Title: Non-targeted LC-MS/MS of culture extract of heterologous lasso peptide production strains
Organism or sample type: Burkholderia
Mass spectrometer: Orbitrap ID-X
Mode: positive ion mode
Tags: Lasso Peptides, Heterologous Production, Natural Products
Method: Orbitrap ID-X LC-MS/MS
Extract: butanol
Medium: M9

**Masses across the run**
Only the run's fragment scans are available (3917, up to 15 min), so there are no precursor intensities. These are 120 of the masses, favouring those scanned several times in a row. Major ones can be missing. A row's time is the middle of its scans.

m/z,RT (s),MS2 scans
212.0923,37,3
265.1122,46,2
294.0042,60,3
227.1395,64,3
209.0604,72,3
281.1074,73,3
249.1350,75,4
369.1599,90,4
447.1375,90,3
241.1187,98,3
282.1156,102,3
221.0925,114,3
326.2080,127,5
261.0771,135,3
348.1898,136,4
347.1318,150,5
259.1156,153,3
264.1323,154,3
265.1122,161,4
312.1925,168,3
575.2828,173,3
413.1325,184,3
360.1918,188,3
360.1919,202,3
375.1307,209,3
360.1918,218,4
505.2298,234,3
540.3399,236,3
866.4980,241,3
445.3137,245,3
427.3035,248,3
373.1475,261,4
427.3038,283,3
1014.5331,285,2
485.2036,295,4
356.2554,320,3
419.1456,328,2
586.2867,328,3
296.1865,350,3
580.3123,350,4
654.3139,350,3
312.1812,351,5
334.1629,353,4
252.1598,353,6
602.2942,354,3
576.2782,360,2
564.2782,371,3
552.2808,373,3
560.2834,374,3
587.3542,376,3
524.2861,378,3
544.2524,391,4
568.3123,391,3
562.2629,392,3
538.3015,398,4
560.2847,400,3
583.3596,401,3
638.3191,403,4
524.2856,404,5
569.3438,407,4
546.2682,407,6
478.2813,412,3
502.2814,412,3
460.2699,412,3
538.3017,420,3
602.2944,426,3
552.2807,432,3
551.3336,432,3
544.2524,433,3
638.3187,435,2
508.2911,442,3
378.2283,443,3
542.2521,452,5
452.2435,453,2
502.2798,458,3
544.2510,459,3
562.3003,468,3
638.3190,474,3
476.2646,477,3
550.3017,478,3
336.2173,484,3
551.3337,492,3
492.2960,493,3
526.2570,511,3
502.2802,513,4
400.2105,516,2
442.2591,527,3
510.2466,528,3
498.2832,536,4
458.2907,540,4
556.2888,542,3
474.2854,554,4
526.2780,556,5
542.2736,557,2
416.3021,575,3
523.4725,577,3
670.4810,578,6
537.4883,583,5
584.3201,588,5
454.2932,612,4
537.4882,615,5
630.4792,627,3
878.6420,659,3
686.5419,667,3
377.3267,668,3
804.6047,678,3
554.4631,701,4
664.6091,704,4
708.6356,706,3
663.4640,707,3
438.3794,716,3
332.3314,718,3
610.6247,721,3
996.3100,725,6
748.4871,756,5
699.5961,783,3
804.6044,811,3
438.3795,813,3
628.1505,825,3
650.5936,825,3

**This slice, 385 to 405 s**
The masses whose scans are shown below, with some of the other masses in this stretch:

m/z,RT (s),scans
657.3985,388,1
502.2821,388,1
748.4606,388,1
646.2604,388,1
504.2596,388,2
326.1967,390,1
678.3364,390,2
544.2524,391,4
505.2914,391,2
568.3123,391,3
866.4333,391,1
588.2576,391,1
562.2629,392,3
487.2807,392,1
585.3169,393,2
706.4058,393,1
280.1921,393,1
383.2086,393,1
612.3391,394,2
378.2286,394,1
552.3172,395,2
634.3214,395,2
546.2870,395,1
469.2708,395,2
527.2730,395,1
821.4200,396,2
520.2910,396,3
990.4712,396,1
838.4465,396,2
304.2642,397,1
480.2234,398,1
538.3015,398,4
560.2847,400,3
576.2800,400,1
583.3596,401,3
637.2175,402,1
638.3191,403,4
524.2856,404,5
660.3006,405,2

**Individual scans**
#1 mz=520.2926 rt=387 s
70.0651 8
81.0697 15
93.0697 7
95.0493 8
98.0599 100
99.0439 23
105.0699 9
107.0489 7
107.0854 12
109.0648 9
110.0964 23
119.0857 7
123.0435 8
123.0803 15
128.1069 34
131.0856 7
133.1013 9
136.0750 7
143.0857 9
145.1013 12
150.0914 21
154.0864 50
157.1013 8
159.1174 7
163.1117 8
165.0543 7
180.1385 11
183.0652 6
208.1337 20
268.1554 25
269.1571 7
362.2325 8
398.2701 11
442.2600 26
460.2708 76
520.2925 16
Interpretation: Composition C28H42NO8+; not identified further.
Peak formulas, by exact mass:
  70.0651: C4H8N+
  81.0697: C6H9+
  93.0697: C7H9+
  95.0493: C6H7O+
  98.0599: C5H8NO+
  99.0439: C5H7O2+
  105.0699: C8H9+
  107.0489: C7H7O+
  107.0854: C8H11+
  109.0648: C7H9O+
  110.0964: C7H12N+
  119.0857: C9H11+
  123.0435: C7H7O2+
  123.0803: C8H11O+
  128.1069: C7H14NO+
  131.0856: C10H11+
  133.1013: C10H13+
  136.0750: C8H10NO+
  143.0857: C11H11+
  145.1013: C11H13+
  150.0914: C9H12NO+
  154.0864: C8H12NO2+
  157.1013: C12H13+
  159.1174: C12H15+
  163.1117: C11H15O+
  165.0543: C9H9O3+
  180.1385: C11H18NO+
  183.0652: C9H11O4+
  208.1337: C12H18NO2+
  268.1554: C14H22NO4+
  362.2325: C21H32NO4+
  398.2701: C25H36NO3+
  442.2600: C26H36NO5+ loss of C2H6O3
  460.2708: C26H38NO6+ loss of C2H4O2
  520.2925: C28H42NO8+ (precursor)

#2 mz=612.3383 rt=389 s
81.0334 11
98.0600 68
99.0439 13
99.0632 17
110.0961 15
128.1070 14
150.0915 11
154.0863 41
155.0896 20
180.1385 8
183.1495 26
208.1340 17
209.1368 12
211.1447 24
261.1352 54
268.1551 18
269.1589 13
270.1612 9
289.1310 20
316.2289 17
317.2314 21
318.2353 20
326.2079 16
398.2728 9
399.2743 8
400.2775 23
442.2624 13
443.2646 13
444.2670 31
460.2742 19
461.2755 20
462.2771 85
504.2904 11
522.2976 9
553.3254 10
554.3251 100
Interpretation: Composition C31H50NO11+; not identified further. This scan alone may not settle the call.
Peak formulas, by exact mass:
  81.0334: C5H5O+
  98.0600: C5H8NO+
  99.0439: C5H7O2+
  110.0961: C7H12N+
  128.1070: C7H14NO+
  150.0915: C9H12NO+
  154.0863: C8H12NO2+
  180.1385: C11H18NO+
  208.1340: C12H18NO2+
  261.1352: C15H19NO3+•
  268.1551: C14H22NO4+
  269.1589: C11H25O7+
  289.1310: C16H19NO4+•
  317.2314: C17H33O5+
  318.2353: C24H30+•
  326.2079: C18H30O5+•
  399.2743: C22H39O6+
  400.2775: C29H36O+•
  442.2624: C19H40NO10+
  443.2646: C23H39O8+
  444.2670: C30H36O3+•
  460.2742: C19H42NO11+
  461.2755: C23H41O9+
  462.2771: C30H38O4+•
  504.2904: C25H44O10+•
  553.3254: C29H47NO9+•

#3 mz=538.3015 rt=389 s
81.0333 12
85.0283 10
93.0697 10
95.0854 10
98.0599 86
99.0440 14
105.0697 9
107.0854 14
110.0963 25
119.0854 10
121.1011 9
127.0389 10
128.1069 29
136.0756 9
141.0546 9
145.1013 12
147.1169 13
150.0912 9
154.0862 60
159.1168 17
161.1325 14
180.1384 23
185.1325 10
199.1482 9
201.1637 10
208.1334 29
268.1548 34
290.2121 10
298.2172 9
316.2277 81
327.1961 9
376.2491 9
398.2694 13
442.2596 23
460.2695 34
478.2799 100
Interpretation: Likely formula C28H43NO9 ([M+H]+, ion C28H44NO9+).
Ranked candidates for C28H43NO9 [M+H]+:
  CC(=O)OC(C)C=CC(=O)NC1CC(C)C(CC=C(C)C=CC2CC(O)(CO)CC(CC(=O)O)O2)OC1C (in silico) 0.06
  CCC(=O)OC(C)C=CC(=O)NC1CC(C)C(CC=C(C)C=CC2OC(C)(O)C(O)C3(CO3)C2O)OC1C 0.06
  CC(=O)OC(C)C=CC(=O)NC1CC(C)C(CC=C(C)C=CC2OC(CC(=O)O)CC(CO)C2O)OC1C 0.04
  other 0.84
Peak formulas, by exact mass:
  81.0333: C5H5O+
  85.0283: C4H5O2+
  93.0697: C7H9+
  95.0854: C7H11+
  98.0599: C5H8NO+
  99.0440: C5H7O2+
  105.0697: C8H9+
  107.0854: C8H11+
  110.0963: C7H12N+
  119.0854: C9H11+
  121.1011: C9H13+
  127.0389: C6H7O3+
  128.1069: C7H14NO+
  136.0756: C8H10NO+
  141.0546: C7H9O3+
  145.1013: C11H13+
  147.1169: C11H15+
  150.0912: C9H12NO+
  154.0862: C8H12NO2+
  159.1168: C12H15+
  161.1325: C12H17+
  180.1384: C11H18NO+
  185.1325: C14H17+
  199.1482: C15H19+
  201.1637: C15H21+
  208.1334: C12H18NO2+
  268.1548: C14H22NO4+
  290.2121: C18H28NO2+
  298.2172: C20H28NO+
  316.2277: C20H30NO2+
  327.1961: C21H27O3+
  376.2491: C22H34NO4+
  398.2694: C25H36NO3+
  442.2596: C26H36NO5+
  460.2695: C26H38NO6+ loss of C2H6O3
  478.2799: C26H40NO7+ loss of C2H4O2

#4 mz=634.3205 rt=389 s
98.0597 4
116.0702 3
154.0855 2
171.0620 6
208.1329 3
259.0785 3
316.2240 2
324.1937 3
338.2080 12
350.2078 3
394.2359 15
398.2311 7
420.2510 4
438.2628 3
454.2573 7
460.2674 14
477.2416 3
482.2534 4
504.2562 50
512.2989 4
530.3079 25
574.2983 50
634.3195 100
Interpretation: Likely formula C31H49NO11 ([M+Na]+, ion C31H49NNaO11+).
Peak formulas, by exact mass:
  98.0597: C5H8NO+
  116.0702: C5H10NO2+
  154.0855: C8H12NO2+
  171.0620: C6H12NaO4+
  208.1329: C12H18NO2+
  259.0785: C9H16NaO7+
  316.2240: C18H31NNaO2+
  324.1937: C19H27NNaO2+
  338.2080: C20H29NNaO2+
  350.2078: C21H29NNaO2+
  394.2359: C23H33NNaO3+
  420.2510: C25H35NNaO3+
  438.2628: C25H37NNaO4+
  454.2573: C25H37NNaO5+
  482.2534: C28H36NO6+
  504.2562: C25H39NNaO8+
  530.3079: C28H45NNaO7+
  574.2983: C29H45NNaO9+ loss of C2H4O2
  634.3195: C31H49NNaO11+ (precursor)

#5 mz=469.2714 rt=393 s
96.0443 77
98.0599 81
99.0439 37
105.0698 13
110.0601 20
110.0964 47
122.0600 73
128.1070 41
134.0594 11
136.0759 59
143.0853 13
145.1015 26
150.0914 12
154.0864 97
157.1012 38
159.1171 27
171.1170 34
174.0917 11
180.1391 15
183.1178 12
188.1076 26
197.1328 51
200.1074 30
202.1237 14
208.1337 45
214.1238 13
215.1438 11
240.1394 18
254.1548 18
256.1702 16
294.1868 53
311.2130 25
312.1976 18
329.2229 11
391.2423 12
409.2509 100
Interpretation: Tentative composition C27H37N2O5+.
Peak formulas, by exact mass:
  96.0443: C5H6NO+
  98.0599: C5H8NO+
  99.0439: C5H7O2+
  105.0698: C8H9+
  110.0601: C6H8NO+
  110.0964: C7H12N+
  122.0600: C7H8NO+
  128.1070: C7H14NO+
  134.0594: C8H8NO+
  136.0759: C8H10NO+
  143.0853: C11H11+
  145.1015: C11H13+
  150.0914: C9H12NO+
  154.0864: C8H12NO2+
  157.1012: C12H13+
  159.1171: C12H15+
  171.1170: C13H15+
  174.0917: C11H12NO+
  180.1391: C11H18NO+
  183.1178: C14H15+
  188.1076: C12H14NO+
  197.1328: C15H17+
  200.1074: C13H14NO+
  208.1337: C12H18NO2+
  215.1438: C15H19O+
  254.1548: C17H20NO+
  256.1702: C17H22NO+
  311.2130: C20H27N2O+
  329.2229: C20H29N2O2+

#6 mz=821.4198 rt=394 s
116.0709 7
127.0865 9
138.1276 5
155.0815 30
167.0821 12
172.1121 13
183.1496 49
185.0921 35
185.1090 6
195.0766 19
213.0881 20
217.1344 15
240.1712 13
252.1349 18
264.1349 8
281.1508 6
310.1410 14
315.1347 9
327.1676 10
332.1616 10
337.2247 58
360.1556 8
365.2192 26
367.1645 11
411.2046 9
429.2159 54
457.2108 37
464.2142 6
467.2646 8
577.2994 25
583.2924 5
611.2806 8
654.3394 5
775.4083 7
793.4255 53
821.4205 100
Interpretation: Likely formula C41H56N8O10 ([M+H]+, ion C41H57N8O10+).
Peak formulas, by exact mass:
  116.0709: C5H10NO2+
  127.0865: C6H11N2O+
  138.1276: C9H16N+
  155.0815: C7H11N2O2+
  167.0821: C8H11N2O2+
  172.1121: C12H14N+
  183.1496: C10H19N2O+
  185.0921: C8H13N2O3+
  195.0766: C9H11N2O3+
  213.0881: C10H9N6+
  217.1344: C13H17N2O+
  240.1712: C12H22N3O2+
  252.1349: C12H18N3O3+
  264.1349: C13H18N3O3+
  367.1645: C21H23N2O4+
  411.2046: C23H23N8+
  464.2142: C21H30N5O7+
  793.4255: C40H57N8O9+ loss of CO
  821.4205: C41H57N8O10+ (precursor)

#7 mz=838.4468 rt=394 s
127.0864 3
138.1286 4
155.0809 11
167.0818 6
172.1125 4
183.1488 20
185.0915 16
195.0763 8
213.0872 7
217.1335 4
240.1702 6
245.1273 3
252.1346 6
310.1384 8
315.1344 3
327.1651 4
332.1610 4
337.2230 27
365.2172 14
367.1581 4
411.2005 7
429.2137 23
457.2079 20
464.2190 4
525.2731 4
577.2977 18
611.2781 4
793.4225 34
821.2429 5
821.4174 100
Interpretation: Elutes with scan 6, and together they fit one molecule, C41H56N8O10, as [M+H]+ there and [M+NH4]+ here. The ion is then C41H60N9O10+.
Peak formulas, by exact mass:
  155.0809: C7H11N2O2+
  167.0818: C8H11N2O2+
  172.1125: C12H14N+
  183.1488: C10H19N2O+
  185.0915: C8H13N2O3+
  195.0763: C9H11N2O3+
  213.0872: C9H13N2O4+
  217.1335: C13H17N2O+
  240.1702: C12H22N3O2+
  252.1346: C12H18N3O3+
  411.2005: C21H31O8+
  577.2977: C27H41N6O8+
  611.2781: C25H39N8O10+
  793.4225: C40H57N8O9+ loss of CH3NO
  821.4174: C41H57N8O10+ loss of NH3

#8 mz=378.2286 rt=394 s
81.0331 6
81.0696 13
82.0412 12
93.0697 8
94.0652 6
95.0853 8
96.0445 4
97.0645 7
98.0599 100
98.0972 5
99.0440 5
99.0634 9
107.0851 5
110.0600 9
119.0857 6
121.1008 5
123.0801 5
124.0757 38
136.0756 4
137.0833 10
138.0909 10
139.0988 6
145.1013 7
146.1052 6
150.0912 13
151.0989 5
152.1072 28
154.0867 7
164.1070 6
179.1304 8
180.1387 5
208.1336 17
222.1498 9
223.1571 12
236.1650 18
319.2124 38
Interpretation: Low-mass fragments fit 164.1070 C10H14NO+, 154.0867 C8H12NO2+, 152.1072 C9H14NO+, 150.0912 C9H12NO+, 145.1013 C11H13+, 124.0757 C7H10NO+, 121.1008 C9H13+, 119.0857 C9H11+, 110.0600 C6H8NO+, 98.0599 C5H8NO+, 95.0853 C7H11+, 94.0652 C6H8N+, 93.0697 C7H9+, 81.0696 C6H9+.

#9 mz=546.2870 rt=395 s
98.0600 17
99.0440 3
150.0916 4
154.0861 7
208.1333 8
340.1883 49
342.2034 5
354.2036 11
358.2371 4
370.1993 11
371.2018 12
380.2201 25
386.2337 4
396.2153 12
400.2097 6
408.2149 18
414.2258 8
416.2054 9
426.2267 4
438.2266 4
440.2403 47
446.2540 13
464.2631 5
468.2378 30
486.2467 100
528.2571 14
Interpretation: Mass differences fit C6H6 to 468.2378. Low-mass fragments fit 154.0861 C8H12NO2+, 98.0600 C5H8NO+.

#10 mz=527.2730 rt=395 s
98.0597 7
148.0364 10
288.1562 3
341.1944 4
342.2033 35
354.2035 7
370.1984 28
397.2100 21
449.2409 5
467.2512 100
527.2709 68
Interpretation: Likely formula C27H40N2O7 ([M+Na]+, ion C27H40N2NaO7+). Another ion of the same compound would help confirm this.
Peak formulas, by exact mass:
  98.0597: C5H8NO+
  148.0364: C6H7NNaO2+
  342.2033: C19H29NNaO3+
  354.2035: C20H29NNaO3+
  370.1984: C20H29NNaO4+
  397.2100: C21H30N2NaO4+
  449.2409: C25H34N2NaO4+ loss of C2H6O3
  467.2512: C25H36N2NaO5+ loss of C2H4O2
  527.2709: C27H40N2NaO7+ (precursor)

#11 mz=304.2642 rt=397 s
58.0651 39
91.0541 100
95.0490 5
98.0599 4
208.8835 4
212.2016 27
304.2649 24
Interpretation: Likely formula C20H34NO ([M]+, ion C20H34NO+). Likely class: Benzene and substituted derivatives.
Ranked candidates for C20H34NO [M]+:
  CC(=O)CCCCCCCCC[N+](C)(C)Cc1ccccc1 (in silico) 0.22
  other 0.78
Peak formulas, by exact mass:
  58.0651: C3H8N+
  91.0541: C7H7+
  95.0490: C6H7O+
  98.0599: C5H8NO+
  212.2016: C13H26NO+ loss of C7H8
  304.2649: C20H34NO+ (precursor)

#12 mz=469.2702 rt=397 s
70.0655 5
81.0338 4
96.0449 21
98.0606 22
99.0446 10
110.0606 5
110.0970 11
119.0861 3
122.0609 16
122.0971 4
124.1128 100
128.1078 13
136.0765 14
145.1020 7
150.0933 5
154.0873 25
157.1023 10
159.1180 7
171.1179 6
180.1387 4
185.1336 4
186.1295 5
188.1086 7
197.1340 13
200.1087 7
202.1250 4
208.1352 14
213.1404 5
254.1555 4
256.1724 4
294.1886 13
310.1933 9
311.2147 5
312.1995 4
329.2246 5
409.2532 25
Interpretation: Composition C27H37N2O5+; not identified further. Another ion of the same compound would help confirm this.
Peak formulas, by exact mass:
  70.0655: C4H8N+
  96.0449: C5H6NO+
  98.0606: C5H8NO+
  99.0446: C5H7O2+
  110.0606: C6H8NO+
  110.0970: C7H12N+
  122.0609: C7H8NO+
  124.1128: C8H14N+
  128.1078: C7H14NO+
  136.0765: C8H10NO+
  145.1020: C11H13+

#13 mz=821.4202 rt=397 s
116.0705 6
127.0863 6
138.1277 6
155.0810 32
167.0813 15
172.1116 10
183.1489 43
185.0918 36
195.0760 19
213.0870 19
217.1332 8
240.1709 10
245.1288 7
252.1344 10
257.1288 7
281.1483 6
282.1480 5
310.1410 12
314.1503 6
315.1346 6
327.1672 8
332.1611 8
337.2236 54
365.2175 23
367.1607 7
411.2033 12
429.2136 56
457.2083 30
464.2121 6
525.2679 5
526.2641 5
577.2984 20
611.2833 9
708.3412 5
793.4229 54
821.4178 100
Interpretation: Likely formula C41H56N8O10 ([M+H]+, ion C41H57N8O10+).
Peak formulas, by exact mass:
  116.0705: C5H10NO2+
  127.0863: C6H11N2O+
  138.1277: C9H16N+
  155.0810: C7H11N2O2+
  167.0813: C8H11N2O2+
  172.1116: C12H14N+
  183.1489: C10H19N2O+
  185.0918: C8H13N2O3+
  195.0760: C9H11N2O3+
  213.0870: C9H13N2O4+
  217.1332: C13H17N2O+
  240.1709: C12H22N3O2+
  245.1288: C14H17N2O2+
  252.1344: C12H18N3O3+
  257.1288: C15H17N2O2+
  282.1480: C18H20NO2+
  314.1503: C17H20N3O3+
  337.2236: C17H29N4O3+
  708.3412: C40H46N5O7+
  793.4229: C40H57N8O9+ loss of CO
  821.4178: C41H57N8O10+ (precursor)

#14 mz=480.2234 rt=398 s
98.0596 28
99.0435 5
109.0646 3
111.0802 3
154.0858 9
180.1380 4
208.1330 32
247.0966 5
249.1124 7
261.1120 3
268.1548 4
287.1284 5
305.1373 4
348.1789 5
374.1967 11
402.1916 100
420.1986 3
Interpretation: Likely formula C24H33NO9 ([M+H]+, ion C24H34NO9+).
Peak formulas, by exact mass:
  98.0596: C5H8NO+
  99.0435: C5H7O2+
  154.0858: C8H12NO2+
  208.1330: C12H18NO2+
  247.0966: C14H15O4+
  249.1124: C14H17O4+
  268.1548: C14H22NO4+
  287.1284: C17H19O4+
  305.1373: C17H21O5+
  348.1789: C19H26NO5+
  374.1967: C21H28NO5+
  402.1916: C22H28NO6+ loss of C2H6O3

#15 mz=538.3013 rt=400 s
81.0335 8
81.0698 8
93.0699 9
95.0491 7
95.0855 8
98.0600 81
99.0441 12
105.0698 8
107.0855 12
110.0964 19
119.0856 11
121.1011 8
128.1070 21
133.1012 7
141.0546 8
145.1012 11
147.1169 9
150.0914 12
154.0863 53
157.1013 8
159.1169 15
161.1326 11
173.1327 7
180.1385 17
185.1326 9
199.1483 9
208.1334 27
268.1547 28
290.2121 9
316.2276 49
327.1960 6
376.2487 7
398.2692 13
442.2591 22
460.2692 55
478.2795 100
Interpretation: Composition C28H44NO9+; not identified further.
Peak formulas, by exact mass:
  81.0335: C5H5O+
  81.0698: C6H9+
  93.0699: C7H9+
  95.0491: C6H7O+
  95.0855: C7H11+
  98.0600: C5H8NO+
  99.0441: C5H7O2+
  105.0698: C8H9+
  107.0855: C8H11+
  110.0964: C7H12N+
  119.0856: C9H11+
  121.1011: C9H13+
  128.1070: C7H14NO+
  133.1012: C10H13+
  141.0546: C7H9O3+
  145.1012: C11H13+
  147.1169: C11H15+
  150.0914: C9H12NO+
  154.0863: C8H12NO2+
  157.1013: C12H13+
  159.1169: C12H15+
  161.1326: C12H17+
  173.1327: C13H17+
  180.1385: C11H18NO+
  185.1326: C14H17+
  199.1483: C15H19+
  208.1334: C12H18NO2+
  268.1547: C14H22NO4+
  290.2121: C18H28NO2+
  316.2276: C20H30NO2+
  327.1960: C21H27O3+
  376.2487: C22H34NO4+
  398.2692: C25H36NO3+
  442.2591: C26H36NO5+
  460.2692: C26H38NO6+ loss of C2H6O3
  478.2795: C26H40NO7+ loss of C2H4O2

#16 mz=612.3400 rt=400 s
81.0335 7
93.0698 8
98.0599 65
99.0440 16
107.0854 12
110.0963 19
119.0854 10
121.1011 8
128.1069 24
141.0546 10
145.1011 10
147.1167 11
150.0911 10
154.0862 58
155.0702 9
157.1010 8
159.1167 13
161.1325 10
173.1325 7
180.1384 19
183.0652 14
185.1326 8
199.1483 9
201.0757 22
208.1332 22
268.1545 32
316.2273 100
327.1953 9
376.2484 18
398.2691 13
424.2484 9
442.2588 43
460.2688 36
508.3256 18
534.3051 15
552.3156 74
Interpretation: Comes out with scan 4, and together they fit one molecule, C31H49NO11, as [M+Na]+ there and [M+H]+ here. So this ion is probably C31H50NO11+.
Peak formulas, by exact mass:
  81.0335: C5H5O+
  93.0698: C7H9+
  98.0599: C5H8NO+
  99.0440: C5H7O2+
  107.0854: C8H11+
  110.0963: C7H12N+
  119.0854: C9H11+
  121.1011: C9H13+
  128.1069: C7H14NO+
  141.0546: C7H9O3+
  145.1011: C11H13+
  147.1167: C11H15+
  150.0911: C9H12NO+
  154.0862: C8H12NO2+
  155.0702: C8H11O3+
  157.1010: C12H13+
  159.1167: C12H15+
  161.1325: C12H17+
  173.1325: C13H17+
  180.1384: C11H18NO+
  183.0652: C9H11O4+
  185.1326: C14H17+
  199.1483: C15H19+
  201.0757: C9H13O5+
  208.1332: C12H18NO2+
  268.1545: C14H22NO4+
  316.2273: C20H30NO2+
  327.1953: C21H27O3+
  376.2484: C22H34NO4+
  398.2691: C25H36NO3+
  460.2688: C26H38NO6+
  508.3256: C28H46NO7+
  534.3051: C29H44NO8+ loss of C2H6O3
  552.3156: C29H46NO9+ loss of C2H4O2

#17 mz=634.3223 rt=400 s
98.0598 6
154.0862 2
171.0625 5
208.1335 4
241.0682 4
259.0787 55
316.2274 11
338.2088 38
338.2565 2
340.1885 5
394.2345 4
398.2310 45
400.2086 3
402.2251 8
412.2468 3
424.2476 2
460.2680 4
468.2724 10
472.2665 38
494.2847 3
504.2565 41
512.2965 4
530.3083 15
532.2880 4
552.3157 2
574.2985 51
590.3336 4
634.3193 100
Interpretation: Likely formula C31H49NO11 ([M+Na]+, ion C31H49NNaO11+). This scan alone may not settle the call.
Peak formulas, by exact mass:
  98.0598: C5H8NO+
  171.0625: C6H12NaO4+
  208.1335: C12H18NO2+
  241.0682: C9H14NaO6+
  259.0787: C9H16NaO7+
  316.2274: C20H30NO2+
  338.2088: C20H29NNaO2+
  340.1885: C19H27NNaO3+
  394.2345: C23H33NNaO3+
  400.2086: C21H31NNaO5+
  402.2251: C21H33NNaO5+
  424.2476: C24H35NNaO4+
  472.2665: C25H39NNaO6+
  504.2565: C25H39NNaO8+
  512.2965: C28H43NNaO6+
  530.3083: C28H45NNaO7+
  574.2985: C29H45NNaO9+ loss of C2H4O2
  634.3193: C31H49NNaO11+ (precursor)

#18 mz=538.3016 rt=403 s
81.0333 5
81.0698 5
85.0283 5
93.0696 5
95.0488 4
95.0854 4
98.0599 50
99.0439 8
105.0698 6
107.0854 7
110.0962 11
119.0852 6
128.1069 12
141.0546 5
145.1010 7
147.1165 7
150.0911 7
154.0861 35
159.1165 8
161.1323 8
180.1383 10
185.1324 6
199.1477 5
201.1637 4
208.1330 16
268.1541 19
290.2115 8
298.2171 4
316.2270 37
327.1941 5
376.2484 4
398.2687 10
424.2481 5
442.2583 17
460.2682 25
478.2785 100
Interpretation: Composition C28H44NO9+; not identified further.
Peak formulas, by exact mass:
  81.0333: C5H5O+
  81.0698: C6H9+
  85.0283: C4H5O2+
  93.0696: C7H9+
  95.0488: C6H7O+
  95.0854: C7H11+
  98.0599: C5H8NO+
  99.0439: C5H7O2+
  105.0698: C8H9+
  107.0854: C8H11+
  110.0962: C7H12N+
  119.0852: C9H11+
  128.1069: C7H14NO+
  141.0546: C7H9O3+
  145.1010: C11H13+
  147.1165: C11H15+
  150.0911: C9H12NO+
  154.0861: C8H12NO2+
  159.1165: C12H15+
  161.1323: C12H17+
  180.1383: C11H18NO+
  185.1324: C14H17+
  199.1477: C15H19+
  201.1637: C15H21+
  208.1330: C12H18NO2+
  268.1541: C14H22NO4+
  290.2115: C18H28NO2+
  298.2171: C20H28NO+
  316.2270: C20H30NO2+
  327.1941: C21H27O3+
  376.2484: C22H34NO4+
  398.2687: C25H36NO3+
  424.2481: C26H34NO4+
  442.2583: C26H36NO5+
  460.2682: C26H38NO6+ loss of C2H6O3
  478.2785: C26H40NO7+ loss of C2H4O2

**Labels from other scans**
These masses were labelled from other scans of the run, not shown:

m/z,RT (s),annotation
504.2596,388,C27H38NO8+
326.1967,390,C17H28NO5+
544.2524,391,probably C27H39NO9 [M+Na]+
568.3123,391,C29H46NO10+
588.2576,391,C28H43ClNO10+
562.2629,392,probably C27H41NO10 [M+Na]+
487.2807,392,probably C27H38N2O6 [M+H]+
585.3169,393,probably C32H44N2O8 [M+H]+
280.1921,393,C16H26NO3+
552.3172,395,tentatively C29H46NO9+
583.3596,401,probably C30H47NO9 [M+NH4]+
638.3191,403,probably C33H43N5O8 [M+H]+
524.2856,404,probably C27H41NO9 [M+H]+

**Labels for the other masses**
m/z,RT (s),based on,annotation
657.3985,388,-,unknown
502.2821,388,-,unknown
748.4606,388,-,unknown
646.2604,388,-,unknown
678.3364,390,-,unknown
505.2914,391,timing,probably [M+H]+ of the molecule that gives 527.2730 (C27H40N2O7)
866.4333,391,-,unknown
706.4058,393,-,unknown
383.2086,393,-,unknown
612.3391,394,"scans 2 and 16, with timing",probably [M+H]+ of the molecule that gives 634.3214 (C31H49NO11)
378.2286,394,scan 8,unknown
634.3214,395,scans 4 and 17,probably C31H49NO11 [M+Na]+
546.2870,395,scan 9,unknown
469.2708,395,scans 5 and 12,tentatively C27H37N2O5+
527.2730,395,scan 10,probably C27H40N2O7 [M+Na]+
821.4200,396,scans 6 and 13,probably C41H56N8O10 [M+H]+
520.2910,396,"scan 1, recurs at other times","C28H42NO8+ (perhaps background, or a peak's tail)"
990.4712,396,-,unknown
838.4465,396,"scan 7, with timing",probably [M+NH4]+ of the molecule that gives 821.4200 (C41H56N8O10)
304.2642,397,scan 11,probably C20H34NO [M]+
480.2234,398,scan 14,probably C24H33NO9 [M+H]+
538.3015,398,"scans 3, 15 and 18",probably C28H43NO9 [M+H]+
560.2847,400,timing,probably [M+Na]+ of the molecule that gives 538.3015 (C28H43NO9)
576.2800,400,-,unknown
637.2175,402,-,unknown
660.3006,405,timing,probably [M+Na]+ of the molecule that gives 638.3191 (C33H43N5O8)

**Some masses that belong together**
- At 395 s, 2 masses probably come from one molecule, C31H49NO11: 634.3214 [M+Na]+ and 612.3391 [M+H]+.
- At 395 s, 2 masses probably come from one molecule, C27H40N2O7: 527.2730 [M+Na]+ and 505.2914 [M+H]+.
- At 396 s, 2 masses probably come from one molecule, C41H56N8O10: 821.4200 [M+H]+ and 838.4465 [M+NH4]+.
- At 398 s, 2 masses probably come from one molecule, C28H43NO9: 538.3015 [M+H]+ and 560.2847 [M+Na]+.
- At 403 s, 2 masses probably come from one molecule, C33H43N5O8: 638.3191 [M+H]+ and 660.3006 [M+Na]+.